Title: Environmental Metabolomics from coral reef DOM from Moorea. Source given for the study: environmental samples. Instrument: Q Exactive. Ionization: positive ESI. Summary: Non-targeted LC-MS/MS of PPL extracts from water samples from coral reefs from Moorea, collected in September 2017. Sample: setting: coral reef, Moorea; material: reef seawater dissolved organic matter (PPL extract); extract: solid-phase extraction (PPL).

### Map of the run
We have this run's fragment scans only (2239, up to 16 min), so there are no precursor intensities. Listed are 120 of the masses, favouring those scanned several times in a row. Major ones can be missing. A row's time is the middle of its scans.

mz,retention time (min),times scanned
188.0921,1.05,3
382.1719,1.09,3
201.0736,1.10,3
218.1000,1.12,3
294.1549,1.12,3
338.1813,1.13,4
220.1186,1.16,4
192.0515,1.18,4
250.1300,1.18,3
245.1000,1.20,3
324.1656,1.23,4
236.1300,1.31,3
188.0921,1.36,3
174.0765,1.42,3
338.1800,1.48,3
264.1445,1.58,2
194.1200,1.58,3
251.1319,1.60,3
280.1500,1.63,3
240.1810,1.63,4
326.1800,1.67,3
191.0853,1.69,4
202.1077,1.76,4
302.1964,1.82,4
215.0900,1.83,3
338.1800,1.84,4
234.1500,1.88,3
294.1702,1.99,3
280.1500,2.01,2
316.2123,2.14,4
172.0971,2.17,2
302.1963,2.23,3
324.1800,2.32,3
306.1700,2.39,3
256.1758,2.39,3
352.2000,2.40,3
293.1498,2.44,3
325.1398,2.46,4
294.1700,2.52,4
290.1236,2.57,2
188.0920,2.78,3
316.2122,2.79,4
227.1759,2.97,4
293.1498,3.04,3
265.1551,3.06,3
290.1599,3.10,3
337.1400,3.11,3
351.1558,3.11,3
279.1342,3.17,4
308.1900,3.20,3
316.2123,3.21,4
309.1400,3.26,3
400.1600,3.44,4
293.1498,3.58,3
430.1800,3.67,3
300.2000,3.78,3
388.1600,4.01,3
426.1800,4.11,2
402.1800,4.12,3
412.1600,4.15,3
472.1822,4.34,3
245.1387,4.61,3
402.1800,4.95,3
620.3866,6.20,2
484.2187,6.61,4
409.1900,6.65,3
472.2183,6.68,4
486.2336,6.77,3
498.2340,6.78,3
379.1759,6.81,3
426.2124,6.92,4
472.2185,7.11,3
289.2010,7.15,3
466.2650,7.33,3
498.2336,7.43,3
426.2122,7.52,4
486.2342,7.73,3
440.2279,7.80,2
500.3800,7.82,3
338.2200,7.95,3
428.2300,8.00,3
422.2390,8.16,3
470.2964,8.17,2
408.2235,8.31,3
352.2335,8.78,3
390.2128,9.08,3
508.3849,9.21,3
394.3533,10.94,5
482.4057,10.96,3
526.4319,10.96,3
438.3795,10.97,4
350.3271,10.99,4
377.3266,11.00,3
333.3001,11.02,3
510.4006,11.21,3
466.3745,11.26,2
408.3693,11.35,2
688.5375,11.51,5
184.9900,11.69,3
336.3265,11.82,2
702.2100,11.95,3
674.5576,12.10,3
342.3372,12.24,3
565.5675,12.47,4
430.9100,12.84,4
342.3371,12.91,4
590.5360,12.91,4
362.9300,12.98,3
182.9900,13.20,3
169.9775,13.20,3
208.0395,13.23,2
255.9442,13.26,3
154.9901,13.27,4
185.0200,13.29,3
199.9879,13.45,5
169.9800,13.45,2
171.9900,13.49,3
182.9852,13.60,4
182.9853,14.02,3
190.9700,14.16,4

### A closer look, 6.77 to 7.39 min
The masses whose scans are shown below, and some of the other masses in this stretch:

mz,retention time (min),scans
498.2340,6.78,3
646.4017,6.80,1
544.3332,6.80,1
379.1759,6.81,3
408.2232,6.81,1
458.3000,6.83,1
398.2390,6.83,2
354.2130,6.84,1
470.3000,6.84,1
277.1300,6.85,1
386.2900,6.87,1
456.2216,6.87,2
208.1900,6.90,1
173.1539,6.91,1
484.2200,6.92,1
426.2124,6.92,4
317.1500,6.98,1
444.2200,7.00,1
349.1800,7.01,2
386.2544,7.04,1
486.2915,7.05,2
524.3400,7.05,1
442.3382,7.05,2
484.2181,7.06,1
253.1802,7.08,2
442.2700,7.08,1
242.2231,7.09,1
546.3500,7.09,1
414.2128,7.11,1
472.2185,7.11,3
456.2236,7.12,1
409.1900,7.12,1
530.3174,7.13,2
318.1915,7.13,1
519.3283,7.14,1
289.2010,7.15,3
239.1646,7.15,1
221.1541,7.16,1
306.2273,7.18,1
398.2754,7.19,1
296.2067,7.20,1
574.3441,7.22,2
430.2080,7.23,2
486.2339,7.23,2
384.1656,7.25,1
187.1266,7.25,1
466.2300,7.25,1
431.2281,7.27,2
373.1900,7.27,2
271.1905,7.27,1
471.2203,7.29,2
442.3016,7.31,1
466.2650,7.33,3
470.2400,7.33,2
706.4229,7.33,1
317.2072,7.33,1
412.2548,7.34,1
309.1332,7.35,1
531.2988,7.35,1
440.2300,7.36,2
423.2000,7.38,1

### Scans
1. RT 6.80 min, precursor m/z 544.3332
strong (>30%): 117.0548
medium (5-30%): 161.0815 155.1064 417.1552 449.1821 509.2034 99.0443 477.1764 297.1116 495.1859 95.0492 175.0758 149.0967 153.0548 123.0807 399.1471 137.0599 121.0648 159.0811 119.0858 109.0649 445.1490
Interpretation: Best ion formula, uncertain: C24H50NO12+.
Fragment ions: 297.1116 = C18H17O4+; 175.0758 = C11H11O2+; 161.0815 = C7H13O4+; 159.0811 = C11H11O+; 155.1064 = C9H15O2+; 153.0548 = C8H9O3+; 149.0967 = C10H13O+; 137.0599 = C8H9O2+; 123.0807 = C8H11O+; 121.0648 = C8H9O+; 119.0858 = C9H11+; 117.0548 = C5H9O3+; 109.0649 = C7H9O+; 99.0443 = C5H7O2+; 95.0492 = C6H7O+

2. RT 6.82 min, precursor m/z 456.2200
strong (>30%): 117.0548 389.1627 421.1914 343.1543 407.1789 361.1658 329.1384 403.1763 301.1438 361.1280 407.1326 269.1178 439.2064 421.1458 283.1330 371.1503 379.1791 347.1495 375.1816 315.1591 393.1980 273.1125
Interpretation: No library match. No formula scored well. Fragments with one fitting formula: 117.0548 C5H9O3+.

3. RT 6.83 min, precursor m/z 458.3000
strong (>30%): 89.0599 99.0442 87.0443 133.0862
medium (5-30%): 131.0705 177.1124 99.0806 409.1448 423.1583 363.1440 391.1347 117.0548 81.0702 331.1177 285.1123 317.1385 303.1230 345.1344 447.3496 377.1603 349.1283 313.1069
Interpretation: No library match. No formula scored well. Fragments with one fitting formula: 133.0862 C6H13O3+, 131.0705 C6H11O3+, 117.0548 C5H9O3+, 99.0806 C6H11O+, 99.0442 C5H7O2+, 89.0599 C4H9O2+, 87.0443 C4H7O2+, 81.0702 C6H9+. Often a marker: 133.0862 (polyethylene glycol unit), 89.0599 (polyethylene glycol unit); isomers are possible.

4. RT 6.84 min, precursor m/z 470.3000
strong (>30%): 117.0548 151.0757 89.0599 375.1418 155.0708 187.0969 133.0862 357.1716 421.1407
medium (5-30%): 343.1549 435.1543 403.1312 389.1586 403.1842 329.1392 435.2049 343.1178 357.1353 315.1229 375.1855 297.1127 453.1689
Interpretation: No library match. No formula scored well. Fragments with one fitting formula: 155.0708 C8H11O3+, 151.0757 C9H11O2+, 133.0862 C6H13O3+, 117.0548 C5H9O3+, 89.0599 C4H9O2+. Often a marker: 133.0862 (polyethylene glycol unit), 89.0599 (polyethylene glycol unit); isomers are possible.

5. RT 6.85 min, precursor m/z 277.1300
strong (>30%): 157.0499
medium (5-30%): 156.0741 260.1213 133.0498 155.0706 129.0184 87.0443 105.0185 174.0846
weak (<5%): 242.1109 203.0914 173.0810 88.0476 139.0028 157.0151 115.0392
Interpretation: Tentatively Triethyl citrate, CCOC(=O)CC(O)(CC(=O)OCC)C(=O)OCC or a related isomer (C12H20O7, [M+H]+).
Fragment ions: 157.0499 = C7H9O4+ (C5H12O3 lost); 155.0706 = C8H11O3+ (C4H10O4 lost); 133.0498 = C5H9O4+ (C7H12O3 lost); 129.0184 = C5H5O4+ (C7H16O3 lost); 105.0185 = C3H5O4+ (C9H16O3 lost); 87.0443 = C4H7O2+ (C8H14O5 lost)
Candidates for C12H20O7 [M+H]+, with the chance of each: Triethyl citrate, CCOC(=O)CC(O)(CC(=O)OCC)C(=O)OCC (0.20); none of these (0.80)

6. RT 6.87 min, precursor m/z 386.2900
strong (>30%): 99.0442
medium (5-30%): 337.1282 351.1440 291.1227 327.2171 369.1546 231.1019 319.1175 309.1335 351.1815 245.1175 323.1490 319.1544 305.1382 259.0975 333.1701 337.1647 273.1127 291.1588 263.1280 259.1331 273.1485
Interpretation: Ion formula C21H40NO5+; adduct and structure open.

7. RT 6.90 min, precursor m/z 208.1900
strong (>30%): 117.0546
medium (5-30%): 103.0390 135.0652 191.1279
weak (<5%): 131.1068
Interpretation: Best ion formula, uncertain: C10H26NO3+. A better scan would help confirm this. Much of the strong signal is not assigned to this ion.

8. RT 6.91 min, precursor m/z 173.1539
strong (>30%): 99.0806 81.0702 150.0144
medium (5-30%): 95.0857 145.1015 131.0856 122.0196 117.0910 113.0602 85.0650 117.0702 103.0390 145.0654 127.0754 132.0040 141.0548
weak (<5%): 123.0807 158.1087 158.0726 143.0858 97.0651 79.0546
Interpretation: Ion C10H21O2+, likely [M+H]+ of C10H20O2; structure open.
Fragment ions: 117.0910 = C6H13O2+ (C4H8 lost); 99.0806 = C6H11O+ (C4H10O lost); 95.0857 = C7H11+; 85.0650 = C5H9O+ (C5H12O lost); 81.0702 = C6H9+

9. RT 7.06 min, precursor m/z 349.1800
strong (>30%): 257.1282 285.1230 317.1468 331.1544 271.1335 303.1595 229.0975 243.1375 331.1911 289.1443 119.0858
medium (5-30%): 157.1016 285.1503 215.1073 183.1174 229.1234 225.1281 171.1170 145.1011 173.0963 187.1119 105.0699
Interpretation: Likely calcium adduct ion: CaC17H29N2O3+.

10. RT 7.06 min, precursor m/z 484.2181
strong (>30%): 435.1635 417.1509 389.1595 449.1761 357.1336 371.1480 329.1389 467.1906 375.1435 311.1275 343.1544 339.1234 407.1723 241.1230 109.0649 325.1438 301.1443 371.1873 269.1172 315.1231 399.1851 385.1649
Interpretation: Ion C23H34NO10+, likely [M+NH4]+ of C23H30O10; structure open.
Fragment ions: 467.1906 = C23H31O10+ (NH3 lost); 389.1595 = C21H25O7+; 385.1649 = C22H25O6+; 375.1435 = C20H23O7+; 371.1873 = C22H27O5+; 371.1480 = C21H23O6+; 357.1336 = C20H21O6+; 343.1544 = C20H23O5+; 339.1234 = C20H19O5+; 325.1438 = C20H21O4+; 301.1443 = C18H21O4+ (C5H13NO6 lost); 241.1230 = C16H17O2+; 109.0649 = C7H9O+

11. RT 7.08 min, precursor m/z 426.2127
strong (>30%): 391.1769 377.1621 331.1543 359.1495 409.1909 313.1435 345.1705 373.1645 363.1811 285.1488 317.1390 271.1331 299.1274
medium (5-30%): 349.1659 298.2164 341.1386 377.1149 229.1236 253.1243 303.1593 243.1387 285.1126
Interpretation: Ion formula C21H32NO8+; adduct and structure open.
Fragment ions: 391.1769 = C21H27O7+ (H2O + NH3 lost); 373.1645 = C21H25O6+ (2 H2O + NH3 lost); 363.1811 = C20H27O6+ (CH5NO2 lost); 359.1495 = C20H23O6+; 349.1659 = C19H25O6+ (C2H7NO2 lost); 345.1705 = C20H25O5+; 341.1386 = C20H21O5+; 331.1543 = C19H23O5+; 317.1390 = C18H21O5+; 313.1435 = C19H21O4+; 303.1593 = C18H23O4+ (C3H9NO4 lost); 299.1274 = C18H19O4+; 285.1488 = C18H21O3+; 243.1387 = C16H19O2+ (C5H13NO6 lost); 229.1236 = C15H17O2+ (C6H15NO6 lost)

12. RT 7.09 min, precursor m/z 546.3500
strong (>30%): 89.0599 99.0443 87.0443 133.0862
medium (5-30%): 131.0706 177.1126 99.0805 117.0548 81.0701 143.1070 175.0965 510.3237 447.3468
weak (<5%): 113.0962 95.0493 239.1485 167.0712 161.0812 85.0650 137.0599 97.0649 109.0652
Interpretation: Ion C24H52NO12+, likely [M+NH4]+ of C24H48O12; structure open.
Fragment ions: 239.1485 = C10H23O6+; 177.1126 = C8H17O4+; 175.0965 = C8H15O4+; 167.0712 = C9H11O3+; 143.1070 = C8H15O2+; 133.0862 = C6H13O3+; 131.0706 = C6H11O3+; 117.0548 = C5H9O3+; 113.0962 = C7H13O+; 99.0805 = C6H11O+; 99.0443 = C5H7O2+; 95.0493 = C6H7O+; 89.0599 = C4H9O2+; 87.0443 = C4H7O2+; 81.0701 = C6H9+
Candidates, with the chance of each: C=COCCOCCOCCOCCOCCOCCOCCOCCOCCOCCOCCO as [M+NH4]+ (0.16); C1COCCOCCOCCOCCOCCOCCOCCOCCOCCOCCOCCO1 as [M+NH4]+ (0.07); NCCOCCOCCOCCOCCOCCOCCOCCOCCOCCOCCOCCO as [M+H]+ (0.05); C=CCOCC(O)COCCOCCOCCOCCOCCOCCOCCOCCOCCO as [M+NH4]+ (in silico) (0.03); none of these (0.69)

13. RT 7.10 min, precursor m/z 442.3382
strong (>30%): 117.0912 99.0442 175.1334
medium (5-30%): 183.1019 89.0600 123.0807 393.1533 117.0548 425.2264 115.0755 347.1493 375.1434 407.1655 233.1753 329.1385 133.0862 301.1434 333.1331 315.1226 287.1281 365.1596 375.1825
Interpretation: Tentatively PPG (7), CC(O)COC(C)COC(C)COC(C)COC(C)COC(C)COC(C)CO or a related isomer (C21H44O8, [M+NH4]+).
Fragment ions: 233.1753 = C12H25O4+; 183.1019 = C10H15O3+; 175.1334 = C9H19O3+; 133.0862 = C6H13O3+; 123.0807 = C8H11O+; 117.0912 = C6H13O2+; 117.0548 = C5H9O3+; 115.0755 = C6H11O2+; 99.0442 = C5H7O2+; 89.0600 = C4H9O2+
Candidates for C21H44O8 [M+NH4]+, with the chance of each: PPG (7), CC(O)COC(C)COC(C)COC(C)COC(C)COC(C)COC(C)CO (0.08); OCCCOCCCOCCCOCCCOCCCOCCCOCCCO (0.03); none of these (0.89)

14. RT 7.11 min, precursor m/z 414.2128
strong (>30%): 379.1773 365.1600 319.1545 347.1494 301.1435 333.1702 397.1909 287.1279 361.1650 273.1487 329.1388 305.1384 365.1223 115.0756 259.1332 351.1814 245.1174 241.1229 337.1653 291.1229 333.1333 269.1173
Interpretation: Ion C20H32NO8+, likely [M+NH4]+ of C20H28O8; structure open.
Fragment ions: 365.1600 = C19H25O7+; 361.1650 = C20H25O6+ (2 H2O + NH3 lost); 351.1814 = C19H27O6+ (CH5NO2 lost); 347.1494 = C19H23O6+; 337.1653 = C18H25O6+ (C2H7NO2 lost); 333.1702 = C19H25O5+; 333.1333 = C18H21O6+; 329.1388 = C19H21O5+; 319.1545 = C18H23O5+; 305.1384 = C17H21O5+; 301.1435 = C18H21O4+; 287.1279 = C17H19O4+; 273.1487 = C17H21O3+; 269.1173 = C17H17O3+; 115.0756 = C6H11O2+

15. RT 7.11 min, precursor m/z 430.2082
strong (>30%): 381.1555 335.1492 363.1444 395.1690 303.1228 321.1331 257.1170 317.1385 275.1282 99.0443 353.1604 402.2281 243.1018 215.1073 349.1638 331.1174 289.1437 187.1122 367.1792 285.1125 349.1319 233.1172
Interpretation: Ion C20H32NO9+, likely [M+NH4]+ of C20H28O9; structure open.
Fragment ions: 395.1690 = C20H27O8+ (H2O + NH3 lost); 381.1555 = C19H25O8+; 363.1444 = C19H23O7+; 353.1604 = C18H25O7+ (C2H7NO2 lost); 349.1638 = C19H25O6+; 335.1492 = C18H23O6+; 331.1174 = C18H19O6+; 321.1331 = C17H21O6+; 317.1385 = C18H21O5+; 303.1228 = C17H19O5+; 289.1437 = C17H21O4+; 285.1125 = C17H17O4+; 233.1172 = C14H17O3+ (C6H15NO6 lost); 215.1073 = C14H15O2+; 187.1122 = C13H15O+; 99.0443 = C5H7O2+

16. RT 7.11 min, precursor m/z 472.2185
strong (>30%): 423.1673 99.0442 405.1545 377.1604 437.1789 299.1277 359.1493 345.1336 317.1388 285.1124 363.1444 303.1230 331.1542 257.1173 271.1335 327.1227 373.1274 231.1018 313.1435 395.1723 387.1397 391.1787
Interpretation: Ion C22H34NO10+, likely [M+NH4]+ of C22H30O10; structure open.
Fragment ions: 405.1545 = C21H25O8+; 377.1604 = C20H25O7+; 373.1274 = C20H21O7+; 363.1444 = C19H23O7+; 359.1493 = C20H23O6+; 345.1336 = C19H21O6+; 331.1542 = C19H23O5+; 327.1227 = C19H19O5+; 313.1435 = C19H21O4+; 257.1173 = C16H17O3+; 231.1018 = C14H15O3+; 99.0442 = C5H7O2+

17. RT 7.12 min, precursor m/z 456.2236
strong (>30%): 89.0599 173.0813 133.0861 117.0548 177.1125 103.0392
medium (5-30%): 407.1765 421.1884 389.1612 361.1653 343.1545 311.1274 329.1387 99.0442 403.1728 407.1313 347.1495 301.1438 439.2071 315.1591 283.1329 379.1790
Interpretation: Ion C22H34NO9+, likely [M+NH4]+ of C22H30O9; structure open.
Fragment ions: 389.1612 = C21H25O7+; 361.1653 = C20H25O6+; 347.1495 = C19H23O6+; 343.1545 = C20H23O5+; 329.1387 = C19H21O5+; 315.1591 = C19H23O4+; 311.1274 = C19H19O4+; 177.1125 = C8H17O4+; 173.0813 = C8H13O4+; 133.0861 = C6H13O3+; 117.0548 = C5H9O3+; 103.0392 = C4H7O3+; 99.0442 = C5H7O2+; 89.0599 = C4H9O2+

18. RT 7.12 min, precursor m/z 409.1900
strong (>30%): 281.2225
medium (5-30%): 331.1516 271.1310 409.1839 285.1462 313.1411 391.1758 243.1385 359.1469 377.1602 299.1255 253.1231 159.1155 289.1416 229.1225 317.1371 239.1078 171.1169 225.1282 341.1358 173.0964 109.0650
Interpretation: Likely calcium adduct ion: CaC17H36NO5Cl+. A better scan would help confirm this.

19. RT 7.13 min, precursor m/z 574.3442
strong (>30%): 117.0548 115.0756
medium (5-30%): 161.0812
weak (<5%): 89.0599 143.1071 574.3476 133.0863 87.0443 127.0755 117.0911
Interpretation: Ion C25H52NO13+, likely [M+NH4]+ of C25H48O13; structure open.
Fragment ions: 574.3476 = C25H52NO13+ precursor; 161.0812 = C7H13O4+; 143.1071 = C8H15O2+; 117.0548 = C5H9O3+; 115.0756 = C6H11O2+; 89.0599 = C4H9O2+
Candidates, with the chance of each: C=COCCOCCOCCOCCOCCOCCOCCOCCOCCOCCOCC(=O)OC as [M+NH4]+ (0.42); CCCC(=O)OCCOCCOCCOCCOCCOCCOCCOCCOCCOCC(=O)OC as [M+NH4]+ (0.08); C=COCCOCCOCCOCCOCCOCCOCCOCCOCCOCCOCCC(=O)O as [M+NH4]+ (0.08); COC(=O)COCCOCCOCCOCCOCCOCCOCCOCCOCC(=O)OC(C)(C)C as [M+NH4]+ (0.04); COC(=O)COCCOCCOCCOCCOCCOCCOCCOCCOCCOCCOCCN as [M+H]+ (0.04); none of these (0.34)

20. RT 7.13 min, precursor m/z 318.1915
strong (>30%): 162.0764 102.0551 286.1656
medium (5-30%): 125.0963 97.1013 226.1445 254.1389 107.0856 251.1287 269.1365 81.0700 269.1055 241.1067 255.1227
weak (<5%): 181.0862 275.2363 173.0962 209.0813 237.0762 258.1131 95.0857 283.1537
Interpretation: Ion C15H28NO6+, likely [M+H]+ of C15H27NO6; structure open.
Fragment ions: 286.1656 = C14H24NO5+ (CH4O lost); 255.1227 = C13H19O5+; 254.1389 = C13H20NO4+; 251.1287 = C14H19O4+; 241.1067 = C12H17O5+; 226.1445 = C12H20NO3+ (C3H8O3 lost); 162.0764 = C6H12NO4+ (C9H16O2 lost); 125.0963 = C8H13O+ (C7H15NO5 lost); 107.0856 = C8H11+; 102.0551 = C4H8NO2+; 97.1013 = C7H13+; 81.0700 = C6H9+

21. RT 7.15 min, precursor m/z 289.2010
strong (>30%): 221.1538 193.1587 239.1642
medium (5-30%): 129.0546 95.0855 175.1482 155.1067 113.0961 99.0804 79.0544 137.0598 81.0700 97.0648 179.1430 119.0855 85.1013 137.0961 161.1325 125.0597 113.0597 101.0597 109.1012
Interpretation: Ion C15H29O5+, likely [M+H]+ of C15H28O5; structure open.
Fragment ions: 239.1642 = C14H23O3+; 221.1538 = C14H21O2+; 193.1587 = C13H21O+; 179.1430 = C12H19O+; 175.1482 = C13H19+; 161.1325 = C12H17+; 155.1067 = C9H15O2+ (C6H14O3 lost); 137.0961 = C9H13O+; 137.0598 = C8H9O2+; 129.0546 = C6H9O3+ (C9H20O2 lost); 125.0597 = C7H9O2+; 119.0855 = C9H11+; 113.0961 = C7H13O+ (C8H16O4 lost); 113.0597 = C6H9O2+ (C9H20O3 lost); 109.1012 = C8H13+ (C7H16O5 lost); 101.0597 = C5H9O2+ (C10H20O3 lost); 99.0804 = C6H11O+ (C9H18O4 lost); 97.0648 = C6H9O+ (C9H20O4 lost); 95.0855 = C7H11+ (C8H18O5 lost); 85.1013 = C6H13+; 81.0700 = C6H9+; 79.0544 = C6H7+

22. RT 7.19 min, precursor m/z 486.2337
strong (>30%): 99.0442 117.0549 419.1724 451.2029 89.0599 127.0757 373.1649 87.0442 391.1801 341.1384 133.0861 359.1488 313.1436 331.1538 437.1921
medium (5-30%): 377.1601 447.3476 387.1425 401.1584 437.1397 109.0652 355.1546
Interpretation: Ion C23H36NO10+, likely [M+NH4]+ of C23H32O10; structure open.
Fragment ions: 377.1601 = C20H25O7+; 373.1649 = C21H25O6+; 359.1488 = C20H23O6+; 355.1546 = C21H23O5+; 341.1384 = C20H21O5+; 133.0861 = C6H13O3+; 127.0757 = C7H11O2+; 117.0549 = C5H9O3+; 109.0652 = C7H9O+; 99.0442 = C5H7O2+; 89.0599 = C4H9O2+; 87.0442 = C4H7O2+

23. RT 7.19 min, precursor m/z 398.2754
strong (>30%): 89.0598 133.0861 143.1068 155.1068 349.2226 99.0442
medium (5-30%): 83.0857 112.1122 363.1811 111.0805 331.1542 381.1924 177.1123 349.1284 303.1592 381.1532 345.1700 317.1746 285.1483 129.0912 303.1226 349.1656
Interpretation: Ion formula C18H40NO8+; adduct and structure open.
Fragment ions: 349.2226 = C17H33O7+; 177.1123 = C8H17O4+; 155.1068 = C9H15O2+; 143.1068 = C8H15O2+; 133.0861 = C6H13O3+; 129.0912 = C7H13O2+; 111.0805 = C7H11O+; 99.0442 = C5H7O2+; 89.0598 = C4H9O2+; 83.0857 = C6H11+

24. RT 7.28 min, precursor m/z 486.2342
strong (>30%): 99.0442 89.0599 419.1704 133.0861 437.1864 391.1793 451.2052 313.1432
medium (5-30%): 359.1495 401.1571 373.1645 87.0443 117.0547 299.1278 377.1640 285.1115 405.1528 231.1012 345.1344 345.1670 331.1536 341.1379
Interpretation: Ion C23H36NO10+, likely [M+NH4]+ of C23H32O10; structure open.
Fragment ions: 419.1704 = C22H27O8+; 373.1645 = C21H25O6+; 359.1495 = C20H23O6+; 341.1379 = C20H21O5+; 231.1012 = C14H15O3+; 133.0861 = C6H13O3+; 117.0547 = C5H9O3+; 99.0442 = C5H7O2+; 89.0599 = C4H9O2+; 87.0443 = C4H7O2+

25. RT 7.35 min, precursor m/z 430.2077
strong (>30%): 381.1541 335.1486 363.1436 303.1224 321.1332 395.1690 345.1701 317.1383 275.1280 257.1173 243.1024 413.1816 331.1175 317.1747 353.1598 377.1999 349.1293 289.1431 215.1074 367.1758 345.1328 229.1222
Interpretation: Ion C20H32NO9+, likely [M+NH4]+ of C20H28O9; structure open.
Fragment ions: 413.1816 = C20H29O9+ (NH3 lost); 395.1690 = C20H27O8+ (H2O + NH3 lost); 381.1541 = C19H25O8+; 367.1758 = C19H27O7+ (CH5NO2 lost); 363.1436 = C19H23O7+; 353.1598 = C18H25O7+ (C2H7NO2 lost); 349.1293 = C18H21O7+; 345.1328 = C19H21O6+; 335.1486 = C18H23O6+; 331.1175 = C18H19O6+; 321.1332 = C17H21O6+; 317.1747 = C19H25O4+; 317.1383 = C18H21O5+; 303.1224 = C17H19O5+; 289.1431 = C17H21O4+; 229.1222 = C15H17O2+; 215.1074 = C14H15O2+

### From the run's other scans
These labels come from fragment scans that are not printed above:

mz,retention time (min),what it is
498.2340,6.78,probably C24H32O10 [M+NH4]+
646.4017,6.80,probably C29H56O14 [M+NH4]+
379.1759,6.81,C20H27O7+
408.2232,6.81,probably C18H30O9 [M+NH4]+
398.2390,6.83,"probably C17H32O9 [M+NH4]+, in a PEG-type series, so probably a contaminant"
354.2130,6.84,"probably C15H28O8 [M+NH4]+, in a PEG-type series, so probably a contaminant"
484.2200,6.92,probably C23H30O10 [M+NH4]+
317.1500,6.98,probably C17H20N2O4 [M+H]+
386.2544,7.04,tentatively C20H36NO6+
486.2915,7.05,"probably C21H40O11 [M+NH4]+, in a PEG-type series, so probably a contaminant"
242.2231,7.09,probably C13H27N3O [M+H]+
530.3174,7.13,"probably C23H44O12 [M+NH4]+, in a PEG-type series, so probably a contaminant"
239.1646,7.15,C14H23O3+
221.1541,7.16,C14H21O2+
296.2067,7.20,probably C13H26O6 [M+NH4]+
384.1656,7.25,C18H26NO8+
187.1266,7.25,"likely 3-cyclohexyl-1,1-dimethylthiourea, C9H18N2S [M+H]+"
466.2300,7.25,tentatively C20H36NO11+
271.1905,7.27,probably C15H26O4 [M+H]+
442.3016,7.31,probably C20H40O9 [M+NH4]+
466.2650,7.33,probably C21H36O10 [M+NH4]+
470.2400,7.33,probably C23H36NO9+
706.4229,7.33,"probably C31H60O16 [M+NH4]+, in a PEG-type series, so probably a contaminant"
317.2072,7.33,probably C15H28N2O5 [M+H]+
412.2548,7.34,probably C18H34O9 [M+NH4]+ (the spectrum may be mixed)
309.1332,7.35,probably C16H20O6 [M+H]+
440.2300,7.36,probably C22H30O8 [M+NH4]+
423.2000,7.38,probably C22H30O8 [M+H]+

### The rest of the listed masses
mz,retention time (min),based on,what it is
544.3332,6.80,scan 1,tentatively C24H50NO12+
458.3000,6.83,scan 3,not assigned
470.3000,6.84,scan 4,not assigned
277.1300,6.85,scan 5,"tentatively Triethyl citrate or an isomer, C12H20O7 [M+H]+, usually a lab contaminant"
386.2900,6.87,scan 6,probably C21H40NO5+
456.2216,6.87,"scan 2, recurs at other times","not assigned (perhaps background, or a peak's tail)"
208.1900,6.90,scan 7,tentatively C10H26NO3+ (the spectrum may be mixed)
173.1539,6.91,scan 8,probably C10H20O2 [M+H]+
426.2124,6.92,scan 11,C21H32NO8+
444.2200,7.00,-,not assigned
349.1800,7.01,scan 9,probably a calcium adduct ion
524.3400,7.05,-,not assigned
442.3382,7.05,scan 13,"tentatively PPG (7) or an isomer, C21H44O8 [M+NH4]+, usually a lab contaminant"
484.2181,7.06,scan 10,probably C23H30O10 [M+NH4]+
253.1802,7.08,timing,probably [M+H-2H2O]+ of the molecule that gives 289.2010 (C15H28O5)
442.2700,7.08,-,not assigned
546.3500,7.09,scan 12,probably C24H48O12 [M+NH4]+
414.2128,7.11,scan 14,probably C20H28O8 [M+NH4]+
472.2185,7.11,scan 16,probably C22H30O10 [M+NH4]+
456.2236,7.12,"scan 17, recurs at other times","probably C22H30O9 [M+NH4]+ (perhaps background, or a peak's tail)"
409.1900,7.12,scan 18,probably a calcium adduct ion
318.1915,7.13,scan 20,probably C15H27NO6 [M+H]+
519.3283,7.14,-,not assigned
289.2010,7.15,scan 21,probably C15H28O5 [M+H]+
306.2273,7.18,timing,probably [M+NH4]+ of the molecule that gives 289.2010 (C15H28O5)
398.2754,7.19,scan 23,C18H40NO8+
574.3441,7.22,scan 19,"probably C25H48O13 [M+NH4]+, in a PEG-type series, so probably a contaminant"
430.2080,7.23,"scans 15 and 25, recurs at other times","probably C20H28O9 [M+NH4]+ (perhaps background, or a peak's tail)"
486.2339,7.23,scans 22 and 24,probably C23H32O10 [M+NH4]+
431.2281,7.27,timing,probably [M+H-H2O]+ of the molecule that gives 466.2650 (C21H36O10)
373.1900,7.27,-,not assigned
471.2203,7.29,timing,probably [M+Na]+ of the molecule that gives 466.2650 (C21H36O10)
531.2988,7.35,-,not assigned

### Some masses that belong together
- At 7.15 min, 3 masses probably come from one molecule, C15H28O5: 289.2010 [M+H]+, 306.2273 [M+NH4]+ and 253.1802 [M+H-2H2O]+.
- At 7.33 min, 3 masses probably come from one molecule, C21H36O10: 466.2650 [M+NH4]+, 471.2203 [M+Na]+ and 431.2281 [M+H-H2O]+.